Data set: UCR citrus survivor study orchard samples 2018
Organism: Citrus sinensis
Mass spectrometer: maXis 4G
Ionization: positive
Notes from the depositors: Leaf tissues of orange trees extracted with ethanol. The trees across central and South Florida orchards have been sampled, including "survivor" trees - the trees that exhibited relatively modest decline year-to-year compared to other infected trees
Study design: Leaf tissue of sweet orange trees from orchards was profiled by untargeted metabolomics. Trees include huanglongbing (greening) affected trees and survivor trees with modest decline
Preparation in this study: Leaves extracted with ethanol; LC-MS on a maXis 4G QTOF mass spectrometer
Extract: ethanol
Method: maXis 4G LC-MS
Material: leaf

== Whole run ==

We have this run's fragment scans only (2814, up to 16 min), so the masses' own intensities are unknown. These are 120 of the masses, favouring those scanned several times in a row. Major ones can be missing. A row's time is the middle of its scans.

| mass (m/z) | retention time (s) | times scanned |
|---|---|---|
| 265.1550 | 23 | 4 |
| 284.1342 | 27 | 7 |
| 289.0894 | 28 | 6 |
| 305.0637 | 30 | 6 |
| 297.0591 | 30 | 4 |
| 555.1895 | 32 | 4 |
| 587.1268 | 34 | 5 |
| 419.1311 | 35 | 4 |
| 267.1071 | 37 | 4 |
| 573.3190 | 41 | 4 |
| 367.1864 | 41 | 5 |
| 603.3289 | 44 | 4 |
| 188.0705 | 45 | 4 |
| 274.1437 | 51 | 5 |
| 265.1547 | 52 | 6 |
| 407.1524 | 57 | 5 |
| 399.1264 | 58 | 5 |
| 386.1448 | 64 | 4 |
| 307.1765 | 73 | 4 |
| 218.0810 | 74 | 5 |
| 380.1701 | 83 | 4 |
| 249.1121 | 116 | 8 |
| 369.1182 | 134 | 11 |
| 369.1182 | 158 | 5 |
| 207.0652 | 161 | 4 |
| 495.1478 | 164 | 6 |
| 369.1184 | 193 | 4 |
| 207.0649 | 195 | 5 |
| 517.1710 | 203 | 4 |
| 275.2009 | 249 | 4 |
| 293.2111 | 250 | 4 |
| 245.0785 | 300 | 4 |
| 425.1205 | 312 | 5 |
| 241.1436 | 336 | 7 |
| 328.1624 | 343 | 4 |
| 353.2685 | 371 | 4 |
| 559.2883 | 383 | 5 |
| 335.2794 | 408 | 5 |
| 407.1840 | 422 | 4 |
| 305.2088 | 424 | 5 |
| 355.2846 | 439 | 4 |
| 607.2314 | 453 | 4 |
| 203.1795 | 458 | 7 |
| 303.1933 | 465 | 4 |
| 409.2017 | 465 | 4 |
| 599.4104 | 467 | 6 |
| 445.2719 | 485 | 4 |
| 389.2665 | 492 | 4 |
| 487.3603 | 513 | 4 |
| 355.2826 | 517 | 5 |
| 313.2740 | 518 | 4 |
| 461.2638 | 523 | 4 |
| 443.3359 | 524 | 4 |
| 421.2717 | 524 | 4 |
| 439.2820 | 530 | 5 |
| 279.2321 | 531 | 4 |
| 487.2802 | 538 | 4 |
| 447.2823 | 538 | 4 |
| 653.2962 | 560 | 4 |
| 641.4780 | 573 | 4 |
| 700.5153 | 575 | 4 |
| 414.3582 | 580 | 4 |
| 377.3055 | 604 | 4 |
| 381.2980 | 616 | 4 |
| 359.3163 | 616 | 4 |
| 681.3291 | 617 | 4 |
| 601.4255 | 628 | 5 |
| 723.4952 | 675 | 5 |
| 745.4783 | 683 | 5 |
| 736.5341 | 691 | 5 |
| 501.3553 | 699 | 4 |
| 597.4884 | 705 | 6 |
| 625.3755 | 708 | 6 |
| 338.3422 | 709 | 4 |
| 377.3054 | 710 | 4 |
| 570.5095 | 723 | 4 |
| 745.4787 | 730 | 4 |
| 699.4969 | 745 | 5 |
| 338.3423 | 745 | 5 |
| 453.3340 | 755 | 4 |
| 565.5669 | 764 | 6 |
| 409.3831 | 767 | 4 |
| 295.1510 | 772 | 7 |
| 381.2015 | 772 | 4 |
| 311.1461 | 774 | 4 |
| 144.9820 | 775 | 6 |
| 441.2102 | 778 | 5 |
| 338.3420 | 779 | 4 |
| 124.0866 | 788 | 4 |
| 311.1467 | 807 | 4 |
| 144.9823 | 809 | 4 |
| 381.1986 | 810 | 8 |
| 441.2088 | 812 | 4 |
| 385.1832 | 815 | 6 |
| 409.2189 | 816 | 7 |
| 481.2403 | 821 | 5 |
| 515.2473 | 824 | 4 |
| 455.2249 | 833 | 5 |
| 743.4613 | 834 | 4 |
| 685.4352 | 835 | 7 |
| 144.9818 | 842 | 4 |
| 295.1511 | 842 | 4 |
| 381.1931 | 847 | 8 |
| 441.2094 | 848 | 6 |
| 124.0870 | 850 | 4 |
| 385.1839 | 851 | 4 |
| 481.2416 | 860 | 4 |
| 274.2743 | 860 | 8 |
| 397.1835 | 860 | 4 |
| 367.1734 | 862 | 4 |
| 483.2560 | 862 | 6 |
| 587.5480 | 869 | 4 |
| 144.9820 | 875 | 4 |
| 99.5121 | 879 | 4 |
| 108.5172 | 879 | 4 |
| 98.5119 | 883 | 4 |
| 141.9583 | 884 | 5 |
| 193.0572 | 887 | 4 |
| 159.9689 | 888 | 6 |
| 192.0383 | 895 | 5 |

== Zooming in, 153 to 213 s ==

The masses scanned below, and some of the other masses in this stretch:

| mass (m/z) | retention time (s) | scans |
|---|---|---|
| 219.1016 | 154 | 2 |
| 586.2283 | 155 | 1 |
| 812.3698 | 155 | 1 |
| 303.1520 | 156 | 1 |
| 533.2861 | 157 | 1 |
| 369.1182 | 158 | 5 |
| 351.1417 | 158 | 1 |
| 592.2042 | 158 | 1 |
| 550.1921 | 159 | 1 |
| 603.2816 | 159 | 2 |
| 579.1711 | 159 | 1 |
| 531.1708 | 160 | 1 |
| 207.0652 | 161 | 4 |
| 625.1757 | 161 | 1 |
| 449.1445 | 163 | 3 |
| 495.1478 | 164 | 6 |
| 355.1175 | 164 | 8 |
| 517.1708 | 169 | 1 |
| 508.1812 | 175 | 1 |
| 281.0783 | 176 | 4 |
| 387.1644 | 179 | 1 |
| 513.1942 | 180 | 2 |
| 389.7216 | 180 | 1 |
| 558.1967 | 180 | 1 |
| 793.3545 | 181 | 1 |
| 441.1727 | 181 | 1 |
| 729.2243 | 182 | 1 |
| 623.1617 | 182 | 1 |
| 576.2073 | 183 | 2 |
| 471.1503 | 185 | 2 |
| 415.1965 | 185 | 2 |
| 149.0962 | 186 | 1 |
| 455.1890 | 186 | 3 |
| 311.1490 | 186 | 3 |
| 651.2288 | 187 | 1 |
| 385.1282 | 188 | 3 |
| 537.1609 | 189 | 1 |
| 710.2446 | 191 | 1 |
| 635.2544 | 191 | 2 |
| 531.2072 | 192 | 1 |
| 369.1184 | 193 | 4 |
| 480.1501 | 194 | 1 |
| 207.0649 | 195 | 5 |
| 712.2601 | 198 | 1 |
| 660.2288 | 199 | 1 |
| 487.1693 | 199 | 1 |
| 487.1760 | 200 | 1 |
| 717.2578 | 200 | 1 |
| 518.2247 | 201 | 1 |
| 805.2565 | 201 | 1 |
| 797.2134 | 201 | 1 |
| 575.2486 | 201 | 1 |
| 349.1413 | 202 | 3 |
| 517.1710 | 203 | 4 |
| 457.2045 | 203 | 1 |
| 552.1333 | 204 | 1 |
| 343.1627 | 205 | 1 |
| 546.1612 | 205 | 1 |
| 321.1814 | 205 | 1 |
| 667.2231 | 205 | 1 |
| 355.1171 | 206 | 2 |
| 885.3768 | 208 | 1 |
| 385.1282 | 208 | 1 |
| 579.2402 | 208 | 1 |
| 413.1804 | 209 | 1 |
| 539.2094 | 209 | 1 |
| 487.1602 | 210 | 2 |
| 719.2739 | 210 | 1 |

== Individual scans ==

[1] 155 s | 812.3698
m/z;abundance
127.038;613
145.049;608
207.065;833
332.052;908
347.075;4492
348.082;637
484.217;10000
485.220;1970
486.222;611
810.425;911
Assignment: Tentative composition C39H58NO17+. (p = 0.51).
Annotated peaks:
- 484.217: C23H34NO10+
- 347.075: C17H15O8+
- 207.065: C11H11O4+
- 145.049: C6H9O4+
- 127.038: C6H7O3+

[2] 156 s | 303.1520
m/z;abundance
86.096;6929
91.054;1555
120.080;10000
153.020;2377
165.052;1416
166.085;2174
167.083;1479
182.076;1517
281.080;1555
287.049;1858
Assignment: Small ions: 120.080 C8H10N+, 91.054 C7H7+, 86.096 C5H12N+. Formula candidates: C17H23N2OS+ 0.09. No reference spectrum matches.

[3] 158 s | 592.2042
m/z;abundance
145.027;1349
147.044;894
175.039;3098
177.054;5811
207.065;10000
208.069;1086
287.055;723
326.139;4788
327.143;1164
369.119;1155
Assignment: Tentative composition C28H34NO13+. (p = 0.81).
Annotated peaks:
- 369.119: C20H19NO6+•
- 326.139: C19H20NO4+
- 287.055: C15H11O6+
- 207.065: C11H11O4+
- 177.054: C10H9O3+
- 175.039: C10H7O3+
- 147.044: C9H7O2+
- 145.027: C9H5O2+

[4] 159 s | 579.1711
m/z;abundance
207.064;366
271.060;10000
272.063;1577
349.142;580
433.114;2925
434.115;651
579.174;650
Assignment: Tentatively Isorhoifolin, CC1OC(OCC2OC(Oc3cc(O)c4c(=O)cc(-c5ccc(O)cc5)oc4c3)C(O)C(O)C2O)C(O)C(O)C1O or a related isomer (C27H30O14, [M+H]+). (p = 0.68).
Annotated peaks:
- 579.174: C27H31O14+ precursor
- 433.114: C21H21O10+ (C6H10O4 lost)
- 349.142: C22H21O4+
- 271.060: C15H11O5+

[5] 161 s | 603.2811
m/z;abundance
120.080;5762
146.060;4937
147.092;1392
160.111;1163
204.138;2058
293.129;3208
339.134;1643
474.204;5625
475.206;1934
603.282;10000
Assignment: Likely formula C33H38N4O7 ([M+H]+, ion C33H39N4O7+). (p = 0.84).
Annotated peaks:
- 603.282: C33H39N4O7+ precursor
- 339.134: C19H19N2O4+
- 293.129: C18H17N2O2+
- 204.138: C13H18NO+
- 160.111: C11H14N+
- 147.092: C9H11N2+
- 146.060: C9H8NO+
- 120.080: C8H10N+

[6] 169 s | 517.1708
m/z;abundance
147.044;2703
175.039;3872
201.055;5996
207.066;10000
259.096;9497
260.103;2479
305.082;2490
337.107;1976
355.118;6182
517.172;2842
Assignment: Tentative composition C26H29O11+. (p = 0.84).
Annotated peaks:
- 517.172: C26H29O11+ precursor
- 355.118: C20H19O6+ (C6H10O5 lost)
- 337.107: C20H17O5+ (C6H12O6 lost)
- 259.096: C15H15O4+
- 201.055: C12H9O3+
- 175.039: C10H7O3+
- 147.044: C9H7O2+

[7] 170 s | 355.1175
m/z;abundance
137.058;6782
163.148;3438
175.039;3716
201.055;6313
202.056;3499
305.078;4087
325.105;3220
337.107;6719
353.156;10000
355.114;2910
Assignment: Ion formula C20H19O6+; adduct and structure open.

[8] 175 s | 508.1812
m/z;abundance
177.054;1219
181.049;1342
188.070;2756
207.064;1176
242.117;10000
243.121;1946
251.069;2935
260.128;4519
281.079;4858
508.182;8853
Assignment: Likely formula C24H29NO11 ([M+H]+, ion C24H30NO11+). (p = 0.74).
Annotated peaks:
- 508.182: C24H30NO11+ precursor
- 260.128: C15H18NO3+
- 251.069: C16H11O3+
- 242.117: C15H16NO2+
- 207.064: C11H11O4+
- 188.070: C11H10NO2+
- 181.049: C9H9O4+
- 177.054: C10H9O3+
Chance of each structure for C24H29NO11 [M+H]+:
- 0.06 COc1c2c(nc3ccccc13)OC(C(C)(C)OC1OC(COC(=O)CC(=O)O)C(O)C(O)C1O)C2 (in silico)
- 0.04 COc1c2c(nc3ccccc13)OC(C)(C)C(OC1OC(COC(=O)CC(=O)O)C(O)C(O)C1O)C2 (in silico)
- 0.90 something else

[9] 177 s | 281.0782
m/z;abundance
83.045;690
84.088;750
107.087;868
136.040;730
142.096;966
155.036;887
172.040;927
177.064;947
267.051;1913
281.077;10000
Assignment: Tentative composition C15H14NaO4+. This scan alone may not settle the call.

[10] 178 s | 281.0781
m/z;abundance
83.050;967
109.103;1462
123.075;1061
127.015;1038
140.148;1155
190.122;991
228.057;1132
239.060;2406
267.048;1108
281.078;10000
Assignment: Tentative composition C15H14NaO4+. This scan alone may not settle the call.

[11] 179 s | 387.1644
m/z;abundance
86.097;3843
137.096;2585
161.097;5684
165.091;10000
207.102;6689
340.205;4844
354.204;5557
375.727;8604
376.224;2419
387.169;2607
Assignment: Mass differences fit C6H12O6 to 207.102. Small ions: 165.091 C10H13O2+, 137.096 C9H13O+, 86.097 C5H12N+. No confident formula. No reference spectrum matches.

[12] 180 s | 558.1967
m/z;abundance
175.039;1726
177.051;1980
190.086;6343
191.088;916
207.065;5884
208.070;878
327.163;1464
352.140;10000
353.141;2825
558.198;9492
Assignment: Tentative composition C28H32NO11+.

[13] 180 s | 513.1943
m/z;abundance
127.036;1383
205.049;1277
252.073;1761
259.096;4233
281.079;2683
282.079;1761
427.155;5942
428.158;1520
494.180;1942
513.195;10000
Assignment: Tentative composition C22H34NaO12+.

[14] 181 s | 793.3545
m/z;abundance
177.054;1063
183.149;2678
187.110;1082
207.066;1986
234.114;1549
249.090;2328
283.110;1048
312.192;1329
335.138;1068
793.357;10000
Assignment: No confident formula. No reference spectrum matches.

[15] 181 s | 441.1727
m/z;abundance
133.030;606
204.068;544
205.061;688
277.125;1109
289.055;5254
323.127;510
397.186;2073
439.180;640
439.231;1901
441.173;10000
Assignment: Tentative composition C19H30NaO10+. This scan alone may not settle the call. (p = 0.87).
Annotated peaks:
- 441.173: C19H30NaO10+ precursor
- 289.055: C11H13O9+ (C8H17NaO lost)
- 277.125: C10H22NaO7+ (C9H8O3 lost)

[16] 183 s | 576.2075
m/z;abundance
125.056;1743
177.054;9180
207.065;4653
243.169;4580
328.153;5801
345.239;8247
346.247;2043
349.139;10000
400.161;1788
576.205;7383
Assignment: Ion formula C28H34NO12+; adduct and structure open. This scan alone may not settle the call.

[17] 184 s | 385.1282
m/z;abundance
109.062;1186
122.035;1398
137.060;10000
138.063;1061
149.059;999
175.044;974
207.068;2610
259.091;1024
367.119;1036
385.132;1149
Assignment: Ion formula C21H21O7+; adduct and structure open. This scan alone may not settle the call. (p = 0.95).
Annotated peaks:
- 385.132: C21H21O7+ precursor
- 149.059: C9H9O2+
- 137.060: C8H9O2+
- 122.035: C7H6O2+•

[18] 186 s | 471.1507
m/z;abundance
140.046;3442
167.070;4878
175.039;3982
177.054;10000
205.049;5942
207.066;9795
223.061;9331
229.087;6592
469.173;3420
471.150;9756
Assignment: Tentative composition C21H27O12+. This scan alone may not settle the call.

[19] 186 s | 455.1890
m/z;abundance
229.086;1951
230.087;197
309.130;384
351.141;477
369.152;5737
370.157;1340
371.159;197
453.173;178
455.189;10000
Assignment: Likely formula C20H32O10 ([M+Na]+, ion C20H32NaO10+). (p = 0.85).
Annotated peaks:
- 455.189: C20H32NaO10+ precursor
- 351.141: C16H24NaO7+ (C4H8O3 lost)
- 309.130: C14H22NaO6+ (C6H10O4 lost)
- 229.086: C14H13O3+

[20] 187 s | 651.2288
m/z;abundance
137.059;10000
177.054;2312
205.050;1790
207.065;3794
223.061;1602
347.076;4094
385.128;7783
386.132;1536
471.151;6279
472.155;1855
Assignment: Tentative composition C31H39O15+. (p = 0.60).
Annotated peaks:
- 385.128: C21H21O7+
- 347.076: C17H15O8+
- 223.061: C11H11O5+
- 207.065: C11H11O4+
- 205.050: C11H9O4+
- 177.054: C10H9O3+
- 137.059: C8H9O2+
Chance of each structure for C31H38O15 [M+H]+:
- 0.10 COc1cc(C2Oc3c(OC)cc(C=CC(=O)OCC4OC(OC(C)(C)C(=O)O)C(O)C(O)C4O)cc3C2CO)cc(OC)c1O (in silico)
- 0.90 something else

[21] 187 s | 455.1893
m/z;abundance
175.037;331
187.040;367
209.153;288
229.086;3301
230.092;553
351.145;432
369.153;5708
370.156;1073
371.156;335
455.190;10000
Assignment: Likely formula C20H32O10 ([M+Na]+, ion C20H32NaO10+). (p = 0.84).
Annotated peaks:
- 455.190: C20H32NaO10+ precursor
- 351.145: C18H23O7+
- 229.086: C14H13O3+
- 209.153: C13H21O2+
- 175.037: C8H8NaO3+

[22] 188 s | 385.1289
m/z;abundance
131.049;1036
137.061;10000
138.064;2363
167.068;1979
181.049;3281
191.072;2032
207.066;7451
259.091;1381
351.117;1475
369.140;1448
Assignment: Tentative composition C21H21O7+. This scan alone may not settle the call.

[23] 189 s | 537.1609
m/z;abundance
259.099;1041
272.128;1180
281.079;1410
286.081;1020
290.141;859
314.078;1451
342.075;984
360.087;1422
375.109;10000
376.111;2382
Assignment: Ion formula C25H29O13+; adduct and structure open. This scan alone may not settle the call.

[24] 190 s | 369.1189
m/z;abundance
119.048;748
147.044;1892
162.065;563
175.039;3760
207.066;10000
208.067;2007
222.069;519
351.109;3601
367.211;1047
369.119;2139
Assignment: Likely formula C17H22O10 ([M+H-H2O]+, ion C17H21O9+). This scan alone may not settle the call. (p = 0.81).
Annotated peaks:
- 207.066: C11H11O4+ (C6H10O5 lost)
- 175.039: C10H7O3+ (C7H14O6 lost)
- 147.044: C9H7O2+
- 119.048: C8H7O+

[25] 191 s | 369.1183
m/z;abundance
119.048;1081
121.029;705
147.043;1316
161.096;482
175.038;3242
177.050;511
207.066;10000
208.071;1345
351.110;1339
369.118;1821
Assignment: Ion formula C17H21O9+; adduct and structure open. This scan alone may not settle the call.

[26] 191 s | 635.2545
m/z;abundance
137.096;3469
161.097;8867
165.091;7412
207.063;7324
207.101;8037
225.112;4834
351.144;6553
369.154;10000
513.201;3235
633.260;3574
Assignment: Tentative composition C28H43O16+. (p = 0.65).
Annotated peaks:
- 369.154: C18H25O8+
- 351.144: C18H23O7+
- 225.112: C12H17O4+
- 207.101: C12H15O3+
- 165.091: C10H13O2+
- 137.096: C9H13O+

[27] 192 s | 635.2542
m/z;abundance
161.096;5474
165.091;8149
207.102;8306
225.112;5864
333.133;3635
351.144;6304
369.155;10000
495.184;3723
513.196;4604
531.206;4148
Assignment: Tentative composition C28H43O16+. (p = 0.65).
Annotated peaks:
- 531.206: C24H35O13+ (C4H8O3 lost)
- 513.196: C24H33O12+ (C4H10O4 lost)
- 369.155: C18H25O8+
- 351.144: C18H23O7+
- 333.133: C18H21O6+
- 225.112: C12H17O4+
- 207.102: C12H15O3+
- 165.091: C10H13O2+
- 161.096: C11H13O+

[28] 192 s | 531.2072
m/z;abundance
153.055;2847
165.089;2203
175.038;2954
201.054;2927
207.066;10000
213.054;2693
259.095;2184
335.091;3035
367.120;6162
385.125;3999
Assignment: Small ions: 153.055 C8H9O3+. No confident formula. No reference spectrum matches.

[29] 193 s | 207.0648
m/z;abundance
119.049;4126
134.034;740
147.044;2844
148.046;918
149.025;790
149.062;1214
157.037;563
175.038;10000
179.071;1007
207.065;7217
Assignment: Ion formula C11H11O4+; adduct and structure open. This scan alone may not settle the call. (p = 0.98).
Annotated peaks:
- 207.065: C11H11O4+ precursor
- 175.038: C10H7O3+ (CH4O lost)
- 147.044: C9H7O2+ (C2H4O2 lost)
- 119.049: C8H7O+ (C3H4O3 lost)

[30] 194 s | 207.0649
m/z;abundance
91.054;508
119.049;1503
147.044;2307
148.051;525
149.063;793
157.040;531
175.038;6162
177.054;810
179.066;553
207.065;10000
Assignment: Ion formula C11H11O4+; adduct and structure open. This scan alone may not settle the call. (p = 0.98).
Annotated peaks:
- 207.065: C11H11O4+ precursor
- 177.054: C10H9O3+ (CH2O lost)
- 175.038: C10H7O3+ (CH4O lost)
- 147.044: C9H7O2+ (C2H4O2 lost)
- 119.049: C8H7O+ (C3H4O3 lost)
- 91.054: C7H7+ (C4H4O4 lost)

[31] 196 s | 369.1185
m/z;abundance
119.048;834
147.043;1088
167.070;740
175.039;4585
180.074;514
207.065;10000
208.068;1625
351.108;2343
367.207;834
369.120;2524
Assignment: Ion formula C17H21O9+; adduct and structure open. (p = 0.98). Likely class: Cinnamic acids and derivatives. This scan alone may not settle the call.
Annotated peaks:
- 369.120: C17H21O9+ precursor
- 351.108: C17H19O8+ (H2O lost)
- 207.065: C11H11O4+ (C6H10O5 lost)
- 175.039: C10H7O3+ (C7H14O6 lost)
- 167.070: C9H11O3+
- 119.048: C8H7O+
Chance of each structure for C17H22O10 [M+H-H2O]+:
- 0.15 COc1cc(C=CC(=O)OCC(O)C(O)C(O)C(O)C=O)cc(OC)c1O
- 0.09 COc1cc(C=CC(=O)OCC2OC(O)C(O)C(O)C2O)cc(OC)c1O
- 0.09 Sinapoylhexoside, COc1cc(C=CC(=O)OC2OC(CO)C(O)C(O)C2O)cc(OC)c1O
- 0.67 something else

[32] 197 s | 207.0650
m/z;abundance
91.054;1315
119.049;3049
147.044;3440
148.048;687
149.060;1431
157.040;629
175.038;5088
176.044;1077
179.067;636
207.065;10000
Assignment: Likely formula C11H10O4 ([M+H]+, ion C11H11O4+). This scan alone may not settle the call. (p = 0.70).
Annotated peaks:
- 207.065: C11H11O4+ precursor
- 175.038: C10H7O3+ (CH4O lost)
- 149.060: C9H9O2+ (C2H2O2 lost)
- 147.044: C9H7O2+ (C2H4O2 lost)
- 119.049: C8H7O+ (C3H4O3 lost)
- 91.054: C7H7+ (C4H4O4 lost)

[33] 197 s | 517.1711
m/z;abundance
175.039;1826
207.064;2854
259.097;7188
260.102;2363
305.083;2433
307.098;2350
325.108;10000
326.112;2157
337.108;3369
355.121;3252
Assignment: Tentative composition C26H29O11+.

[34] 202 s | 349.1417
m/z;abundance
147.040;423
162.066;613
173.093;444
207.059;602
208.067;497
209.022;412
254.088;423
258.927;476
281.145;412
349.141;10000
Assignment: Tentative composition C20H22NaO4+. This scan alone may not settle the call.

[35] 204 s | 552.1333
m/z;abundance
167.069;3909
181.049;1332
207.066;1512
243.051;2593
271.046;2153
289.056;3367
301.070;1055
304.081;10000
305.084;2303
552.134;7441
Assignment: Tentative composition C24H26NO14+. (p = 0.83).
Annotated peaks:
- 552.134: C24H26NO14+ precursor
- 304.081: C15H14NO6+
- 301.070: C16H13O6+
- 289.056: C11H13O9+
- 271.046: C14H9NO5+•
- 243.051: C13H9NO4+•
- 207.066: C11H11O4+
- 181.049: C9H9O4+
- 167.069: C9H11O3+

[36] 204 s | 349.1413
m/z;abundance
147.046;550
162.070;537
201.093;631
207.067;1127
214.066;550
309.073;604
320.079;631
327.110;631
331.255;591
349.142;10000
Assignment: Tentative composition C20H22NaO4+. This scan alone may not settle the call.

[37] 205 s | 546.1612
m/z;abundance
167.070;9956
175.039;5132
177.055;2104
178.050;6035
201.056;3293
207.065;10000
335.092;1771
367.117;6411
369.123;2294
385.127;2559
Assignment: Likely formula C26H27NO12 ([M+H]+, ion C26H28NO12+). (p = 0.79).
Annotated peaks:
- 385.127: C21H21O7+ (C5H7NO5 lost)
- 367.117: C21H19O6+ (C5H9NO6 lost)
- 335.092: C20H15O5+
- 207.065: C11H11O4+
- 178.050: C9H8NO3+
- 177.055: C10H9O3+
- 175.039: C10H7O3+
- 167.070: C9H11O3+

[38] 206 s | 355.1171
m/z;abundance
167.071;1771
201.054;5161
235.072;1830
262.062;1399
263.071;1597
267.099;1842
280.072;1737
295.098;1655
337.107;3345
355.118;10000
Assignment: Ion formula C20H19O6+; adduct and structure open.

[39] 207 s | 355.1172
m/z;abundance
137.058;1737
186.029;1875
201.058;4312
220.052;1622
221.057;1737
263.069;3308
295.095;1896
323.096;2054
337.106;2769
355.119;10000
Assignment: Likely formula C20H18O6 ([M+H]+, ion C20H19O6+).

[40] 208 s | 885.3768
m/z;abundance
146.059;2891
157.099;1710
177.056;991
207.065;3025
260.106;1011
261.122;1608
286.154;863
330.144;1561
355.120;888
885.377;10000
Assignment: No confident formula. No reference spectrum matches.

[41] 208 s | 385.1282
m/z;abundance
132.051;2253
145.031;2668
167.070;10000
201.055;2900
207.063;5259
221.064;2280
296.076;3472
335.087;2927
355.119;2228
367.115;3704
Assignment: Likely formula C21H20O7 ([M+H]+, ion C21H21O7+). Much of the strong signal is not assigned to this ion.

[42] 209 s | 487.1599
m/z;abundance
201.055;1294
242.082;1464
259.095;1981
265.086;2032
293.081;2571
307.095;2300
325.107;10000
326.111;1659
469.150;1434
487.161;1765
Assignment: Ion formula C25H27O10+; adduct and structure open. (p = 0.95).
Annotated peaks:
- 487.161: C25H27O10+ precursor
- 469.150: C25H25O9+ (H2O lost)
- 325.107: C19H17O5+ (C6H10O5 lost)
- 307.095: C19H15O4+ (C6H12O6 lost)
- 293.081: C18H13O4+ (C7H14O6 lost)
- 265.086: C17H13O3+
- 259.095: C15H15O4+
- 201.055: C12H9O3+

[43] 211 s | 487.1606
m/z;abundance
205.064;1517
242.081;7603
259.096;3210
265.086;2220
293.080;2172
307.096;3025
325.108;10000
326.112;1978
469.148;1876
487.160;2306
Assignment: Ion formula C25H27O10+; adduct and structure open. This scan alone may not settle the call. (p = 0.93).
Annotated peaks:
- 487.160: C25H27O10+ precursor
- 469.148: C25H25O9+ (H2O lost)
- 325.108: C19H17O5+ (C6H10O5 lost)
- 307.096: C19H15O4+ (C6H12O6 lost)
- 293.080: C18H13O4+ (C7H14O6 lost)
- 265.086: C17H13O3+
- 259.096: C15H15O4+
- 205.064: C15H9O+

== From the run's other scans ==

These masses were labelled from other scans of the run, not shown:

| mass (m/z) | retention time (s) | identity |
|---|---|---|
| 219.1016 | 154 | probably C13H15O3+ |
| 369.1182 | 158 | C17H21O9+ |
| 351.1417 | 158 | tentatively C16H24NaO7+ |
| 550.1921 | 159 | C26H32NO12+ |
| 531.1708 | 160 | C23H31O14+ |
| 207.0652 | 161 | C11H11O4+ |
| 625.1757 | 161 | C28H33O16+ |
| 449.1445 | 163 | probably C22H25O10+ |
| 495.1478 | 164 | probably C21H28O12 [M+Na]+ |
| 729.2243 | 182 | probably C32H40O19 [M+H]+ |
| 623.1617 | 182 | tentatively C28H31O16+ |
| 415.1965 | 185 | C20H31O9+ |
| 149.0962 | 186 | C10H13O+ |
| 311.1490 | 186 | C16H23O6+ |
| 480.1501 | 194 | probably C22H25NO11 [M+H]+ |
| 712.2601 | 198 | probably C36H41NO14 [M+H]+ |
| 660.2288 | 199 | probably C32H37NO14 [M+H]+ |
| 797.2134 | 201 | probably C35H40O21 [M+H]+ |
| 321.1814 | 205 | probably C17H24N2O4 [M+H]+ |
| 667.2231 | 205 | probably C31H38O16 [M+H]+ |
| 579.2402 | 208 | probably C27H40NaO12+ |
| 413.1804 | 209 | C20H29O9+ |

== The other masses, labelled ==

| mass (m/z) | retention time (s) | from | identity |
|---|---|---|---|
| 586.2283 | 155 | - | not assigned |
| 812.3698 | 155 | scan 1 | tentatively C39H58NO17+ |
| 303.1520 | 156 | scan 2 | not assigned |
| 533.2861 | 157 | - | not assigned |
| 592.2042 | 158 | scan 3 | tentatively C28H34NO13+ |
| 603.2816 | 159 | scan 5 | probably C33H38N4O7 [M+H]+ |
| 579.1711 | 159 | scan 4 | tentatively Isorhoifolin or an isomer, C27H30O14 [M+H]+ |
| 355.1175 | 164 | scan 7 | probably C20H19O6+ |
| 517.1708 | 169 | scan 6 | tentatively C26H29O11+ |
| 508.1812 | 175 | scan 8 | probably C24H29NO11 [M+H]+ |
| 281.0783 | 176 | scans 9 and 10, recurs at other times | tentatively C15H14NaO4+ (perhaps background, or a peak's tail) |
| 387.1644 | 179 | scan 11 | not assigned |
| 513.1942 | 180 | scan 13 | tentatively C22H34NaO12+ |
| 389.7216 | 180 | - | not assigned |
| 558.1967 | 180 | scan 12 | tentatively C28H32NO11+ |
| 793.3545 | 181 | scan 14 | not assigned |
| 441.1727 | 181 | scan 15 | tentatively C19H30NaO10+ |
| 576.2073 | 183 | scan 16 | probably C28H34NO12+ |
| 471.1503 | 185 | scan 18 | tentatively C21H27O12+ |
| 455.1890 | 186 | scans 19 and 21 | probably C20H32O10 [M+Na]+ |
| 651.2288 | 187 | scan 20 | tentatively C31H39O15+ |
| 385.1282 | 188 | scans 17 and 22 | probably C21H21O7+ |
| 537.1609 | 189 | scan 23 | probably C25H29O13+ |
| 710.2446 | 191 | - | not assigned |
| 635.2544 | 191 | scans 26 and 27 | tentatively C28H43O16+ |
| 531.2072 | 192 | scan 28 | not assigned |
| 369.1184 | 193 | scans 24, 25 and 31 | probably C17H22O10 [M+H-H2O]+ |
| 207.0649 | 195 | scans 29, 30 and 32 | probably C11H10O4 [M+H]+ |
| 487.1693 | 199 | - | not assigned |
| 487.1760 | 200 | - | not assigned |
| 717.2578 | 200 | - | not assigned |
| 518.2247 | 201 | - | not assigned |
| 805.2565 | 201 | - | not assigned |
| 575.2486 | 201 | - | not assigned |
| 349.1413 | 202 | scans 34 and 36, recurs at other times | tentatively C20H22NaO4+ (perhaps background, or a peak's tail) |
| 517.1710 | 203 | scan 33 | tentatively C26H29O11+ |
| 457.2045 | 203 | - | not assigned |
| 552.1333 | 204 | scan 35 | tentatively C24H26NO14+ |
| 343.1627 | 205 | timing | probably [M+Na]+ of the molecule that gives 321.1814 (C17H24N2O4) |
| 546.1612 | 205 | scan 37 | probably C26H27NO12 [M+H]+ |
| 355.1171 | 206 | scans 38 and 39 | probably C20H18O6 [M+H]+ |
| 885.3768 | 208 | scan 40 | not assigned |
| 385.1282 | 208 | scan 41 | probably C21H20O7 [M+H]+ (the spectrum may be mixed) |
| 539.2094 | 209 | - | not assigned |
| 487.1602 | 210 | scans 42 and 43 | C25H27O10+ |
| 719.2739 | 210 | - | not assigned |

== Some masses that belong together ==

- At 205 s, 2 masses probably come from one molecule, C17H24N2O4: 321.1814 [M+H]+ and 343.1627 [M+Na]+.